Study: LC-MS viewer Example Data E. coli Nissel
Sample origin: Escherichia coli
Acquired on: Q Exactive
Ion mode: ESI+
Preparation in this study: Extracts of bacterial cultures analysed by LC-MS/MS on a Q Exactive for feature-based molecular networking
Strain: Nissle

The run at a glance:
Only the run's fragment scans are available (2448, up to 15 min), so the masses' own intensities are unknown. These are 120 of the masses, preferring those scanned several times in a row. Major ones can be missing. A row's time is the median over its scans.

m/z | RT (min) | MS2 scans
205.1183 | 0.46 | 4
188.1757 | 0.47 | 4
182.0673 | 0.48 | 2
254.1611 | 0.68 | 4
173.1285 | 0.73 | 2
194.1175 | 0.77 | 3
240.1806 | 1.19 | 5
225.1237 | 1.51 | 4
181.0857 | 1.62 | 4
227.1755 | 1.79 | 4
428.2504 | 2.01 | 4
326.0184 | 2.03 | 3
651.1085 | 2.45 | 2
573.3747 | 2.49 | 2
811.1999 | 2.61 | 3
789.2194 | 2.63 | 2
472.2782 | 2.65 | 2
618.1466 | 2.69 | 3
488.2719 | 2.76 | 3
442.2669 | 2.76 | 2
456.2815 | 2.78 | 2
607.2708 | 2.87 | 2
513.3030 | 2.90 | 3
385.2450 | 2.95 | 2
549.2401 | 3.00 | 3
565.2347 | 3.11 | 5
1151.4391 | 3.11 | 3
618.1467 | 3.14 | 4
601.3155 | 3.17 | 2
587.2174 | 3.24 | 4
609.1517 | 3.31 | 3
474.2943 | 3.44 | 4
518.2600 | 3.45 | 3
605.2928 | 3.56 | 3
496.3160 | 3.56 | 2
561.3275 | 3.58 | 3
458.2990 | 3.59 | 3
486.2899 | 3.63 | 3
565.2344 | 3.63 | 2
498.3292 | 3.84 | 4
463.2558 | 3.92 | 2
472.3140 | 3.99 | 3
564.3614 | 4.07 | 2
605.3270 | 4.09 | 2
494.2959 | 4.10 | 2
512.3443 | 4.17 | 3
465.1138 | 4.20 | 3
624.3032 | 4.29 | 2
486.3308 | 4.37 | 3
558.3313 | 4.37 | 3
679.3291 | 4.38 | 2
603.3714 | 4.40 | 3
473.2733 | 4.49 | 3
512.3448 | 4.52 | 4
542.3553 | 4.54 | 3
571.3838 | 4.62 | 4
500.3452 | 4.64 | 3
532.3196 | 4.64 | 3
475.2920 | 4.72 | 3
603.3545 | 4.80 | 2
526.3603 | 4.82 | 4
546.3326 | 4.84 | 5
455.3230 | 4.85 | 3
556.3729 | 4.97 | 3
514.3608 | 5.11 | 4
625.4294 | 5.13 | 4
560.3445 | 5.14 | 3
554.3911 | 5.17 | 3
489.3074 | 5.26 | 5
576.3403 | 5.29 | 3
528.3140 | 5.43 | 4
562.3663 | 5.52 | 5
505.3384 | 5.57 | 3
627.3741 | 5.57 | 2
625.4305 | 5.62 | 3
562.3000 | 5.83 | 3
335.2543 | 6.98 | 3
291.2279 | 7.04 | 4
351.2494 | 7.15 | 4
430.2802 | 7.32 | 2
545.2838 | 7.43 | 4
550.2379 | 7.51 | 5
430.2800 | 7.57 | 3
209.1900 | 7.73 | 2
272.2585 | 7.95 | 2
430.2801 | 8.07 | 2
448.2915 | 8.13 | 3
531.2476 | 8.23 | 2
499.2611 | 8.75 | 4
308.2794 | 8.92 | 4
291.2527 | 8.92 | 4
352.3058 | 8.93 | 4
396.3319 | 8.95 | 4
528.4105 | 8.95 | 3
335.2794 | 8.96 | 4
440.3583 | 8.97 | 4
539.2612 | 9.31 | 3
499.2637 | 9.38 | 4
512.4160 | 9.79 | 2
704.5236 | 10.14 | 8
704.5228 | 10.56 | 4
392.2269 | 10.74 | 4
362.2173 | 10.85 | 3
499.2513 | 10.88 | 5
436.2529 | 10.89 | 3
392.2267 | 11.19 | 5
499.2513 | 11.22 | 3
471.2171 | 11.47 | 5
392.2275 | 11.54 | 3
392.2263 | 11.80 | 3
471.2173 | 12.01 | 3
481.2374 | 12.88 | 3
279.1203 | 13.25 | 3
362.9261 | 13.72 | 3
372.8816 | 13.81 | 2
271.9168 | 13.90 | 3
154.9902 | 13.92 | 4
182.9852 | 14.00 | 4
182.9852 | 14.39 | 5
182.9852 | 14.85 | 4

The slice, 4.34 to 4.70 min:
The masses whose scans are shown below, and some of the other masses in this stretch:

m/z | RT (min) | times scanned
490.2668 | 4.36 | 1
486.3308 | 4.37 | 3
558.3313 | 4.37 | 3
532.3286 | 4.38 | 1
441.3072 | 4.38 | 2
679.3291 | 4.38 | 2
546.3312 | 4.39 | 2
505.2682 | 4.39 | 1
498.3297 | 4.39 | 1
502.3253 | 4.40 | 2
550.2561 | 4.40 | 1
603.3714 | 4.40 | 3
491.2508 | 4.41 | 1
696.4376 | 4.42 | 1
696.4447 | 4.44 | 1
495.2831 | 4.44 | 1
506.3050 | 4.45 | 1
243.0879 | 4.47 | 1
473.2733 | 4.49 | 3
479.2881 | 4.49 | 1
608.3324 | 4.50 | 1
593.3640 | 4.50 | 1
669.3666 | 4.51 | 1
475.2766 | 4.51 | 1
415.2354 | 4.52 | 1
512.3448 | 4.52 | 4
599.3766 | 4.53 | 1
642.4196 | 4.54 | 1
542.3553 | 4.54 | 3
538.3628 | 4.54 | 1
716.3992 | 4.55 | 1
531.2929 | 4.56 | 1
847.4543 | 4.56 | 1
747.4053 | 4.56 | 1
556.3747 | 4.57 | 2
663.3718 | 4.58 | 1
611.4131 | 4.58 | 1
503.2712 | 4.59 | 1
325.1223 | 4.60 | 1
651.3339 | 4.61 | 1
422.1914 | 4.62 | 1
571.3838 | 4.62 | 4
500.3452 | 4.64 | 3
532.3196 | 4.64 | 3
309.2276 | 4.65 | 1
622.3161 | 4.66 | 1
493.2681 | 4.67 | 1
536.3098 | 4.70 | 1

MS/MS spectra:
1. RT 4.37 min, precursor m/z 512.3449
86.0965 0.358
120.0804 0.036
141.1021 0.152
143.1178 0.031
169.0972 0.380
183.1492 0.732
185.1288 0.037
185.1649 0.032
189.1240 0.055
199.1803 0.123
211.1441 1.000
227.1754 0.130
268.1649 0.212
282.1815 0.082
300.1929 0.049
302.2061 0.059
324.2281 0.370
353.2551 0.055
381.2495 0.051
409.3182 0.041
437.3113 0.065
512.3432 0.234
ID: C25H46N5O6+; most likely C25H45N5O6 as [M+H]+. No structure assigned. Estimated probability 0.89.
Peak assignments: 86.0965 C5H12N+ | 141.1021 C7H13N2O+ | 169.0972 C8H13N2O2+ | 183.1492 C10H19N2O+ | 189.1240 C8H17N2O3+ | 199.1803 C11H23N2O+ | 211.1441 C11H19N2O2+ | 227.1754 C12H23N2O2+ | 268.1649 C13H22N3O3+ | 282.1815 C14H24N3O3+ | 300.1929 C14H26N3O4+ | 302.2061 C14H28N3O4+ | 324.2281 C17H30N3O3+ | 353.2551 C18H33N4O3+ | 381.2495 C19H33N4O4+ | 409.3182 C22H41N4O3+ | 437.3113 C23H41N4O4+ (loss of C2H5NO2) | 512.3432 precursor

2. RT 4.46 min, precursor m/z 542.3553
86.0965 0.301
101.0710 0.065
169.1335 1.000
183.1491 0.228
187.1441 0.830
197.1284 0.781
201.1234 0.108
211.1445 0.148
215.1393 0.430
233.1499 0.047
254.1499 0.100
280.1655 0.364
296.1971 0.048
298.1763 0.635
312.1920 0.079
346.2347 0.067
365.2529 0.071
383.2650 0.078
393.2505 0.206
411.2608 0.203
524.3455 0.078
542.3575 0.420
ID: C26H48N5O7+; most likely C26H47N5O7 as [M+H]+. No structure assigned. Estimated probability 0.94.
Peak assignments: 86.0965 C5H12N+ | 101.0710 C4H9N2O+ | 169.1335 C9H17N2O+ | 183.1491 C10H19N2O+ | 187.1441 C9H19N2O2+ | 197.1284 C10H17N2O2+ | 201.1234 C9H17N2O3+ | 211.1445 C11H19N2O2+ | 215.1393 C10H19N2O3+ | 233.1499 C10H21N2O4+ | 254.1499 C12H20N3O3+ | 280.1655 C14H22N3O3+ | 296.1971 C15H26N3O3+ | 298.1763 C14H24N3O4+ | 312.1920 C15H26N3O4+ | 346.2347 C16H32N3O5+ | 365.2529 C18H37O7+ | 383.2650 C19H35N4O4+ | 393.2505 C20H33N4O4+ | 411.2608 C20H35N4O5+ | 524.3455 C26H46N5O6+ (loss of H2O) | 542.3575 precursor

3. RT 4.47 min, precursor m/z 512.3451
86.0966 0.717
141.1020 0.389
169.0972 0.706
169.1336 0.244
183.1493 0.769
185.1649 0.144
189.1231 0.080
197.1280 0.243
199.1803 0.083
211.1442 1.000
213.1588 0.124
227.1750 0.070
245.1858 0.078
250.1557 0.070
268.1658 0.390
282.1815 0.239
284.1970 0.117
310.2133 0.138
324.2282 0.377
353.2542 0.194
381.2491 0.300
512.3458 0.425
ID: C25H46N5O6+; most likely C25H45N5O6 as [M+H]+. No structure assigned. Estimated probability 0.89.
Peak assignments: 86.0966 C5H12N+ | 141.1020 C7H13N2O+ | 169.0972 C8H13N2O2+ | 169.1336 C9H17N2O+ | 183.1493 C10H19N2O+ | 185.1649 C10H21N2O+ | 189.1231 C8H17N2O3+ | 197.1280 C10H17N2O2+ | 199.1803 C11H23N2O+ | 211.1442 C11H19N2O2+ | 227.1750 C12H23N2O2+ | 245.1858 C12H25N2O3+ | 250.1557 C13H20N3O2+ | 268.1658 C13H22N3O3+ | 282.1815 C14H24N3O3+ | 284.1970 C14H26N3O3+ | 310.2133 C16H28N3O3+ | 324.2282 C17H30N3O3+ | 353.2542 C18H33N4O3+ | 381.2491 C19H33N4O4+ | 512.3458 precursor

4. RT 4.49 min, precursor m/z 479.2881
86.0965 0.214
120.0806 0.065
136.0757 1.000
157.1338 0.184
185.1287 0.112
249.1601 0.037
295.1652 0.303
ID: C24H39N4O6+; most likely C24H38N4O6 as [M+H]+. No structure assigned. Estimated probability 0.99.
Peak assignments: 86.0965 C5H12N+ | 120.0806 C8H10N+ | 136.0757 C8H10NO+ | 157.1338 C8H17N2O+ | 185.1287 C9H17N2O2+ | 295.1652 C15H23N2O4+

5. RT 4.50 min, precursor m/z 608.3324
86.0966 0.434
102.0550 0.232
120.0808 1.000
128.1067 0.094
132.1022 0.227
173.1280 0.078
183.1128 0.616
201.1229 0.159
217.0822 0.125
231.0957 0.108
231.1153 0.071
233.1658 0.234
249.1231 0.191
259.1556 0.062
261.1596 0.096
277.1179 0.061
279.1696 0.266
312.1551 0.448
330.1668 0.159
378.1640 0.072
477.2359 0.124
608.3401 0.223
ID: C29H46N5O9+; most likely C29H45N5O9 as [M+H]+. No structure assigned. Estimated probability 0.86.
Peak assignments: 86.0966 C5H12N+ | 102.0550 C4H8NO2+ | 120.0808 C8H10N+ | 128.1067 C7H14NO+ | 132.1022 C6H14NO2+ | 173.1280 C8H17N2O2+ | 183.1128 C9H15N2O2+ | 201.1229 C9H17N2O3+ | 217.0822 C8H13N2O5+ | 231.0957 C7H13N5O4+• | 233.1658 C14H21N2O+ | 249.1231 C13H17N2O3+ | 259.1556 C14H19N4O+ | 261.1596 C15H21N2O2+ | 277.1179 C14H17N2O4+ | 279.1696 C15H23N2O3+ | 312.1551 C14H22N3O5+ | 330.1668 C14H24N3O6+

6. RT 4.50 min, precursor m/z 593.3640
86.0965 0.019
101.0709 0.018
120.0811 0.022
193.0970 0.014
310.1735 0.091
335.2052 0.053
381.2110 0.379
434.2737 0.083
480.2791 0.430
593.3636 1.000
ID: Best ion formula, uncertain: C27H50N6NaO7+. Estimated probability 0.51.
Peak assignments: 86.0965 C5H12N+ | 101.0709 C4H9N2O+ | 120.0811 C8H10N+ | 434.2737 C20H37N5NaO4+ | 480.2791 C21H39N5NaO6+ | 593.3636 precursor

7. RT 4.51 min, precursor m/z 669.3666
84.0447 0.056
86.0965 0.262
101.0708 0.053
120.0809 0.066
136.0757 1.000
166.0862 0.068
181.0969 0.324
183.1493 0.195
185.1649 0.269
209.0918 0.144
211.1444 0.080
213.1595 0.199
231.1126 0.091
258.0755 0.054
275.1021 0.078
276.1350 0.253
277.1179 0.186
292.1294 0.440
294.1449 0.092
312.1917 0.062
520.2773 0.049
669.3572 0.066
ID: By mass alone: 136.0757 C8H10NO+, 120.0809 C8H10N+, 101.0708 C4H9N2O+, 86.0965 C5H12N+, 84.0447 C4H6NO+. No formula scored well. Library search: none.

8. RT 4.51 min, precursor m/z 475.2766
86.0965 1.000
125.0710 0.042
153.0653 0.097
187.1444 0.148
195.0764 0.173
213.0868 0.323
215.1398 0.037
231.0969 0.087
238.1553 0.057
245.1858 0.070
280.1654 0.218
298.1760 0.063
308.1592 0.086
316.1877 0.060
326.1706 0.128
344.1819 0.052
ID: C21H39N4O8+; most likely C21H38N4O8 as [M+H]+. No structure assigned. Estimated probability 0.94.
Peak assignments: 86.0965 C5H12N+ | 125.0710 C6H9N2O+ | 153.0653 C7H9N2O2+ | 187.1444 C9H19N2O2+ | 195.0764 C9H11N2O3+ | 213.0868 C9H13N2O4+ | 231.0969 C9H15N2O5+ | 238.1553 C12H20N3O2+ | 245.1858 C12H25N2O3+ | 280.1654 C14H22N3O3+ | 298.1760 C14H24N3O4+ | 316.1877 C14H26N3O5+ | 326.1706 C15H24N3O5+ | 344.1819 C15H26N3O6+

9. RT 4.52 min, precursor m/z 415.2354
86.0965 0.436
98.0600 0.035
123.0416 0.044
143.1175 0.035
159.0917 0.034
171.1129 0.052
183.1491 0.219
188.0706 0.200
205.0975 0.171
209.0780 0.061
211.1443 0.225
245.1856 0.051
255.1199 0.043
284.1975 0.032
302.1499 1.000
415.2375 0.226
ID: [M+H]+ of C22H30N4O4; a weak lead is CC(C)CC(N)C(=O)N1CCCC1C(=O)NC(Cc1c[nH]c2ccccc12)C(=O)O or something close to it. Estimated probability 0.51.
Peak assignments: 86.0965 C5H12N+ | 171.1129 C8H15N2O2+ | 183.1491 C10H19N2O+ | 188.0706 C11H10NO2+ | 205.0975 C11H13N2O2+ | 211.1443 C11H19N2O2+ | 245.1856 C12H25N2O3+ | 302.1499 C16H20N3O3+ | 415.2375 precursor
Ranked candidates for C22H30N4O4 [M+H]+: CC(C)CC(N)C(=O)N1CCCC1C(=O)NC(Cc1c[nH]c2ccccc12)C(=O)O: 0.25 | CCC(C)C(N)C(=O)N1CCCC1C(=O)NC(Cc1c[nH]c2ccccc12)C(=O)O: 0.18 | other: 0.57

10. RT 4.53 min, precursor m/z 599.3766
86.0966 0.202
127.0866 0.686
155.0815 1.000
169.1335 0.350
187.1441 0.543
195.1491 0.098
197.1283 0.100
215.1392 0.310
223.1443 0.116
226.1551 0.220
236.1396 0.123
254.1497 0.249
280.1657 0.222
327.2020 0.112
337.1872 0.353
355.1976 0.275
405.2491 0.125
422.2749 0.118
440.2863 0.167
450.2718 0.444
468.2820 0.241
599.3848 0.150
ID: C28H51N6O8+; most likely C28H50N6O8 as [M+H]+. No structure assigned. Estimated probability 0.97.
Peak assignments: 86.0966 C5H12N+ | 127.0866 C6H11N2O+ | 155.0815 C7H11N2O2+ | 169.1335 C9H17N2O+ | 187.1441 C9H19N2O2+ | 195.1491 C11H19N2O+ | 197.1283 C10H17N2O2+ | 215.1392 C10H19N2O3+ | 223.1443 C12H19N2O2+ | 226.1551 C11H20N3O2+ | 236.1396 C12H18N3O2+ | 254.1497 C12H20N3O3+ | 280.1657 C14H22N3O3+ | 355.1976 C16H27N4O5+ | 440.2863 C21H38N5O5+ | 450.2718 C22H36N5O5+ | 468.2820 C22H38N5O6+

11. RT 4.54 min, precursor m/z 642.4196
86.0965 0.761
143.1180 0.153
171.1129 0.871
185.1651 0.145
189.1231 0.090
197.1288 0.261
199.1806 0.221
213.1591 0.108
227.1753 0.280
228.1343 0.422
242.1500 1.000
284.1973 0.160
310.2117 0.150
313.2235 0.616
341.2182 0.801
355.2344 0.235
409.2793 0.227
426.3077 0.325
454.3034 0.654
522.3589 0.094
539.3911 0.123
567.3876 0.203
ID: C30H56N7O8+; most likely C30H55N7O8 as [M+H]+. No structure assigned. Estimated probability 0.99.
Peak assignments: 86.0965 C5H12N+ | 143.1180 C7H15N2O+ | 171.1129 C8H15N2O2+ | 185.1651 C10H21N2O+ | 189.1231 C8H17N2O3+ | 197.1288 C10H17N2O2+ | 199.1806 C11H23N2O+ | 213.1591 C11H21N2O2+ | 227.1753 C12H23N2O2+ | 228.1343 C10H18N3O3+ | 242.1500 C11H20N3O3+ | 284.1973 C14H26N3O3+ | 310.2117 C16H28N3O3+ | 313.2235 C15H29N4O3+ | 454.3034 C22H40N5O5+ | 522.3589 C22H48N7O7+ | 539.3911 C27H51N6O5+ | 567.3876 C28H51N6O6+ (loss of C2H5NO2)

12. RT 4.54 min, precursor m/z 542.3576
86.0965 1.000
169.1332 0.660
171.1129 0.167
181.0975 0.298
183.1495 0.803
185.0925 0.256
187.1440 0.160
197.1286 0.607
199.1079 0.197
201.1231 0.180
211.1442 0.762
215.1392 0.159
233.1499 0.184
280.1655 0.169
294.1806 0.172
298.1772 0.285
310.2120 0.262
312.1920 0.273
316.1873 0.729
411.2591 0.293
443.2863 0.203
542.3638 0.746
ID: By mass alone: 171.1129 C8H15N2O2+, 86.0965 C5H12N+. Candidate ion formulas, none certain: C31H48N3O5+, score 0.24. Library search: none.

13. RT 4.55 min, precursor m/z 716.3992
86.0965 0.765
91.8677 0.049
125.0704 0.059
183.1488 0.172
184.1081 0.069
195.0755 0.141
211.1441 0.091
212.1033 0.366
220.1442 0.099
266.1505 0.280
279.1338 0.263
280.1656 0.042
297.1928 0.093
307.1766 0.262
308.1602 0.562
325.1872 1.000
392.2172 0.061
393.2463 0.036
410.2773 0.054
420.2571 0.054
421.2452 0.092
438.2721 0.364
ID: Best ion formula, uncertain: C35H54N7O9+. Estimated probability 0.60.
Peak assignments: 86.0965 C5H12N+ | 125.0704 C6H9N2O+ | 183.1488 C10H19N2O+ | 184.1081 C8H14N3O2+ | 211.1441 C11H19N2O2+ | 212.1033 C9H14N3O3+ | 220.1442 C12H18N3O+ | 266.1505 C13H20N3O3+ | 279.1338 C14H19N2O4+ | 280.1656 C14H22N3O3+ | 297.1928 C14H25N4O3+ | 308.1602 C15H22N3O4+ | 392.2172 C20H30N3O5+ | 410.2773 C20H36N5O4+ | 420.2571 C16H34N7O6+
Ranked candidates for C35H53N7O9 [M+H]+: CC(C)CC(C=O)NC(=O)C(Cc1ccccc1)NC(=O)C(CCC(=O)O)NC(=O)C(CC(C)C)NC(=O)C1CCCN1C(=O)C(N)CC(N)=O: 0.05 | CCC(C)C(N)C(=O)N1CCCC1C(=O)NC(CC(C)C)C(=O)NC(CC(N)=O)C(=O)N1CC(O)CC1C(=O)NC(Cc1ccccc1)C(=O)O (in silico): 0.05 | CCC(C)C(NC(=O)C1CCCN1C(=O)C(CCC(N)=O)NC(=O)C(N)C(C)C)C(=O)N1CCCC1C(=O)NC(Cc1ccc(O)cc1)C(=O)O: 0.05 | other: 0.85

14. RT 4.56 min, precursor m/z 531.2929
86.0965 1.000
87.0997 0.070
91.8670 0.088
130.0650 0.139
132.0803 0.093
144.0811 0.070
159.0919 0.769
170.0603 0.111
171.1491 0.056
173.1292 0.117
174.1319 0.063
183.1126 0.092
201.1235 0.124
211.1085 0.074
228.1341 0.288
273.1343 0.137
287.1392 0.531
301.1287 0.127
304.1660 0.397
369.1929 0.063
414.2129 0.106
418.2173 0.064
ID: Best ion formula, uncertain: C26H39N6O6+. Estimated probability 0.76.
Peak assignments: 86.0965 C5H12N+ | 130.0650 C9H8N+ | 132.0803 C9H10N+ | 144.0811 C10H10N+ | 159.0919 C10H11N2+ | 170.0603 C11H8NO+ | 171.1491 C9H19N2O+ | 173.1292 C8H17N2O2+ | 183.1126 C9H15N2O2+ | 201.1235 C9H17N2O3+ | 211.1085 C10H15N2O3+ | 228.1341 C10H18N3O3+ | 287.1392 C16H19N2O3+ | 301.1287 C15H17N4O3+ | 304.1660 C16H22N3O3+ | 369.1929 C20H25N4O3+ | 414.2129 C21H28N5O4+

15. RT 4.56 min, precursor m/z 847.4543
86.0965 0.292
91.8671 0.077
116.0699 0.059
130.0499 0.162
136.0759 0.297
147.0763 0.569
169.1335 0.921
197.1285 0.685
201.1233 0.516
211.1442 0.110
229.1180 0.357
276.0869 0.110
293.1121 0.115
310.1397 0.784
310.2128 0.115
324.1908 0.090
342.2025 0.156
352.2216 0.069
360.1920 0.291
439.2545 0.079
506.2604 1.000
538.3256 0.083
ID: C40H63N8O12+; most likely C40H62N8O12 as [M+H]+. No structure assigned. Estimated probability 0.96.
Peak assignments: 86.0965 C5H12N+ | 116.0699 C5H10NO2+ | 130.0499 C5H8NO3+ | 136.0759 C8H10NO+ | 147.0763 C5H11N2O3+ | 169.1335 C9H17N2O+ | 197.1285 C10H17N2O2+ | 201.1233 C9H17N2O3+ | 211.1442 C11H19N2O2+ | 229.1180 C10H17N2O4+ | 310.2128 C16H28N3O3+ | 324.1908 C16H26N3O4+

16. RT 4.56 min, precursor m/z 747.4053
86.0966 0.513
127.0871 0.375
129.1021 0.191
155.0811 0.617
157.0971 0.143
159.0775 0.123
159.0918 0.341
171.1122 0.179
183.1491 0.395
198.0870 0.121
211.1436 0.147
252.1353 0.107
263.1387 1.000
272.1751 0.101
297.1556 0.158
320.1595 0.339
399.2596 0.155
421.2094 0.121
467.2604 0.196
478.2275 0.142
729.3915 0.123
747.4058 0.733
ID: By mass alone: 159.0918 C10H11N2+, 127.0871 C6H11N2O+, 86.0966 C5H12N+. No formula scored well. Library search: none.

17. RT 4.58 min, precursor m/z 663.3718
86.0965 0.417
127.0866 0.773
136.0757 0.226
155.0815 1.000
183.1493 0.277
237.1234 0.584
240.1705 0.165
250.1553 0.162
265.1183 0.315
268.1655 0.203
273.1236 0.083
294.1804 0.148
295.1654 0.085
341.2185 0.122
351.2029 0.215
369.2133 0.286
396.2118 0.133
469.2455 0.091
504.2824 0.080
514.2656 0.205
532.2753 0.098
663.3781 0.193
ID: C32H51N6O9+; most likely C32H50N6O9 as [M+H]+. No structure assigned. Estimated probability 0.96. Likely class: Polypeptides.
Peak assignments: 86.0965 C5H12N+ | 127.0866 C6H11N2O+ | 136.0757 C8H10NO+ | 155.0815 C7H11N2O2+ | 183.1493 C10H19N2O+ | 237.1234 C12H17N2O3+ | 240.1705 C12H22N3O2+ | 250.1553 C13H20N3O2+ | 265.1183 C13H17N2O4+ | 268.1655 C13H22N3O3+ | 273.1236 C15H17N2O3+ | 294.1804 C15H24N3O3+ | 504.2824 C25H38N5O6+ | 514.2656 C26H36N5O6+ | 532.2753 C26H38N5O7+ | 663.3781 precursor

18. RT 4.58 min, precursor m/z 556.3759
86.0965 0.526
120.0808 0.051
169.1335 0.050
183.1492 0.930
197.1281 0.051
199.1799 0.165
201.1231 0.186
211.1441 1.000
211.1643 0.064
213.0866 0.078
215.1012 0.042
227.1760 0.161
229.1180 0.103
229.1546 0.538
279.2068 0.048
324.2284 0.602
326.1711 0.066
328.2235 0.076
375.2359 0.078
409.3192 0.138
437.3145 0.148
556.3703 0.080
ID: By mass alone: 120.0808 C8H10N+, 86.0965 C5H12N+. Candidate ion formulas, none certain: C32H50N3O5+, score 0.08. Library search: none.

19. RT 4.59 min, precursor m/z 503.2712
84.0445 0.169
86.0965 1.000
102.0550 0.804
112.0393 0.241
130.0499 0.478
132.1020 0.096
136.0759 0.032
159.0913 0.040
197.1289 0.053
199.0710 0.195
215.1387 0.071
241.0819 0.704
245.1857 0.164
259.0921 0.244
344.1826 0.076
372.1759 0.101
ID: C22H39N4O9+; most likely C22H38N4O9 as [M+H]+. No structure assigned. Estimated probability 0.99.
Peak assignments: 84.0445 C4H6NO+ | 86.0965 C5H12N+ | 102.0550 C4H8NO2+ | 112.0393 C5H6NO2+ | 130.0499 C5H8NO3+ | 132.1020 C6H14NO2+ | 197.1289 C10H17N2O2+ | 199.0710 C8H11N2O4+ | 215.1387 C10H19N2O3+ | 241.0819 C10H13N2O5+ | 245.1857 C12H25N2O3+ | 259.0921 C10H15N2O6+ | 344.1826 C15H26N3O6+ | 372.1759 C16H26N3O7+

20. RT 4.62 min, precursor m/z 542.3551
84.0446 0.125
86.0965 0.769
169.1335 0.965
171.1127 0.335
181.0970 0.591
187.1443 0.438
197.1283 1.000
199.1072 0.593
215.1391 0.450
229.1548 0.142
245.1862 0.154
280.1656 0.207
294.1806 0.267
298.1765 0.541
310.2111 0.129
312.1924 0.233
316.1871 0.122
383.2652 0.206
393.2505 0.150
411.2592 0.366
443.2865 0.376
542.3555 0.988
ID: C26H48N5O7+; most likely C26H47N5O7 as [M+H]+. No structure assigned. This scan alone may not settle the call. Estimated probability 0.87.
Peak assignments: 84.0446 C4H6NO+ | 86.0965 C5H12N+ | 169.1335 C9H17N2O+ | 171.1127 C8H15N2O2+ | 181.0970 C9H13N2O2+ | 187.1443 C9H19N2O2+ | 197.1283 C10H17N2O2+ | 199.1072 C9H15N2O3+ | 215.1391 C10H19N2O3+ | 229.1548 C11H21N2O3+ | 245.1862 C12H25N2O3+ | 280.1656 C14H22N3O3+ | 294.1806 C15H24N3O3+ | 298.1765 C14H24N3O4+ | 310.2111 C16H28N3O3+ | 312.1924 C15H26N3O4+ | 316.1871 C14H26N3O5+ | 383.2652 C19H35N4O4+ | 393.2505 C20H33N4O4+ | 411.2592 C20H35N4O5+ | 443.2865 C21H39N4O6+ (loss of C5H9NO) | 542.3555 precursor

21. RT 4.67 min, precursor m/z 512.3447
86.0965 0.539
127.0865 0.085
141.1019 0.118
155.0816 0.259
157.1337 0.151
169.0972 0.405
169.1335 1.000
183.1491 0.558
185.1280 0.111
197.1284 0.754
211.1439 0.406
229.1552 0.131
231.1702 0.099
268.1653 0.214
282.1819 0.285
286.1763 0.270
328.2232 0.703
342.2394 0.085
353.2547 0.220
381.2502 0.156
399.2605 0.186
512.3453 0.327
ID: C25H46N5O6+; most likely C25H45N5O6 as [M+H]+. No structure assigned. Estimated probability 0.95.
Peak assignments: 86.0965 C5H12N+ | 127.0865 C6H11N2O+ | 141.1019 C7H13N2O+ | 155.0816 C7H11N2O2+ | 157.1337 C8H17N2O+ | 169.0972 C8H13N2O2+ | 169.1335 C9H17N2O+ | 183.1491 C10H19N2O+ | 185.1280 C9H17N2O2+ | 197.1284 C10H17N2O2+ | 211.1439 C11H19N2O2+ | 229.1552 C11H21N2O3+ | 231.1702 C11H23N2O3+ | 268.1653 C13H22N3O3+ | 282.1819 C14H24N3O3+ | 286.1763 C13H24N3O4+ | 328.2232 C16H30N3O4+ | 342.2394 C17H32N3O4+ | 353.2547 C18H33N4O3+ | 381.2502 C19H33N4O4+ | 399.2605 C19H35N4O5+ | 512.3453 precursor

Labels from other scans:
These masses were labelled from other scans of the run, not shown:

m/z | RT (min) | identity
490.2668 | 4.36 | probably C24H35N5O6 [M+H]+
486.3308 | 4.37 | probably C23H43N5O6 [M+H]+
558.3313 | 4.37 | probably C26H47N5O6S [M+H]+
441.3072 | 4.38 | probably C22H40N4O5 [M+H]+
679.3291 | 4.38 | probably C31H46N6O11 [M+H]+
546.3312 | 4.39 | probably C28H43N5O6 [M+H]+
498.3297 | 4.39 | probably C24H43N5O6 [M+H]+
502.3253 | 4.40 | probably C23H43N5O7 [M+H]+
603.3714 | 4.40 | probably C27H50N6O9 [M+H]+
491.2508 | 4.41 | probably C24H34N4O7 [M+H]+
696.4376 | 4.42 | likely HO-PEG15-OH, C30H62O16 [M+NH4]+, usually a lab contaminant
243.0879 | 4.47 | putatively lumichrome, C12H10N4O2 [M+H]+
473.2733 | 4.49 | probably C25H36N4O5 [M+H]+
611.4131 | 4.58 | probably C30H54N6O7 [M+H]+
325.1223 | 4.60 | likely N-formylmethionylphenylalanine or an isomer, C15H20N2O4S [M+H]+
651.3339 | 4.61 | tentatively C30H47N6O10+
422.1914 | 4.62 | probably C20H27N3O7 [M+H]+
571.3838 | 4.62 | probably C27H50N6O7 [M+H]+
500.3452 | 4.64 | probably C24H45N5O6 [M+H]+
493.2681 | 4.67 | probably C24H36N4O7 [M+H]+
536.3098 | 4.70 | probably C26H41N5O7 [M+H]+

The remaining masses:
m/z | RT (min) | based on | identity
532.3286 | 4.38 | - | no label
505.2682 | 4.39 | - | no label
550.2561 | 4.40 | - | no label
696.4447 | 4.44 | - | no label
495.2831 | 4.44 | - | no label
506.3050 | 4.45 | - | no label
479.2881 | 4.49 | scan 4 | probably C24H38N4O6 [M+H]+
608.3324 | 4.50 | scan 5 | probably C29H45N5O9 [M+H]+
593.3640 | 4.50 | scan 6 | tentatively C27H50N6NaO7+
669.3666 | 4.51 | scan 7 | no label
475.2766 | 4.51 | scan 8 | probably C21H38N4O8 [M+H]+
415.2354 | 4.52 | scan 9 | tentatively CC(C)CC(N)C(=O)N1CCCC1C(=O)NC(Cc1c[nH]c2ccccc12)C(=O)O or an isomer, C22H30N4O4 [M+H]+
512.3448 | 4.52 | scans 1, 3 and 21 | probably C25H45N5O6 [M+H]+
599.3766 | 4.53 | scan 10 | probably C28H50N6O8 [M+H]+
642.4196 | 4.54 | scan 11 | probably C30H55N7O8 [M+H]+
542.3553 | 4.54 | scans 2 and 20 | probably C26H47N5O7 [M+H]+
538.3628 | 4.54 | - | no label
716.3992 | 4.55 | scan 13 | tentatively C35H54N7O9+
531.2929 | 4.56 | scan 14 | tentatively C26H39N6O6+
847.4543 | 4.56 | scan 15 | probably C40H62N8O12 [M+H]+
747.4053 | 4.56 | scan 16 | no label
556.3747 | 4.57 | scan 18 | no label
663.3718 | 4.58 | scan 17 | probably C32H50N6O9 [M+H]+
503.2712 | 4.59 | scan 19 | probably C22H38N4O9 [M+H]+
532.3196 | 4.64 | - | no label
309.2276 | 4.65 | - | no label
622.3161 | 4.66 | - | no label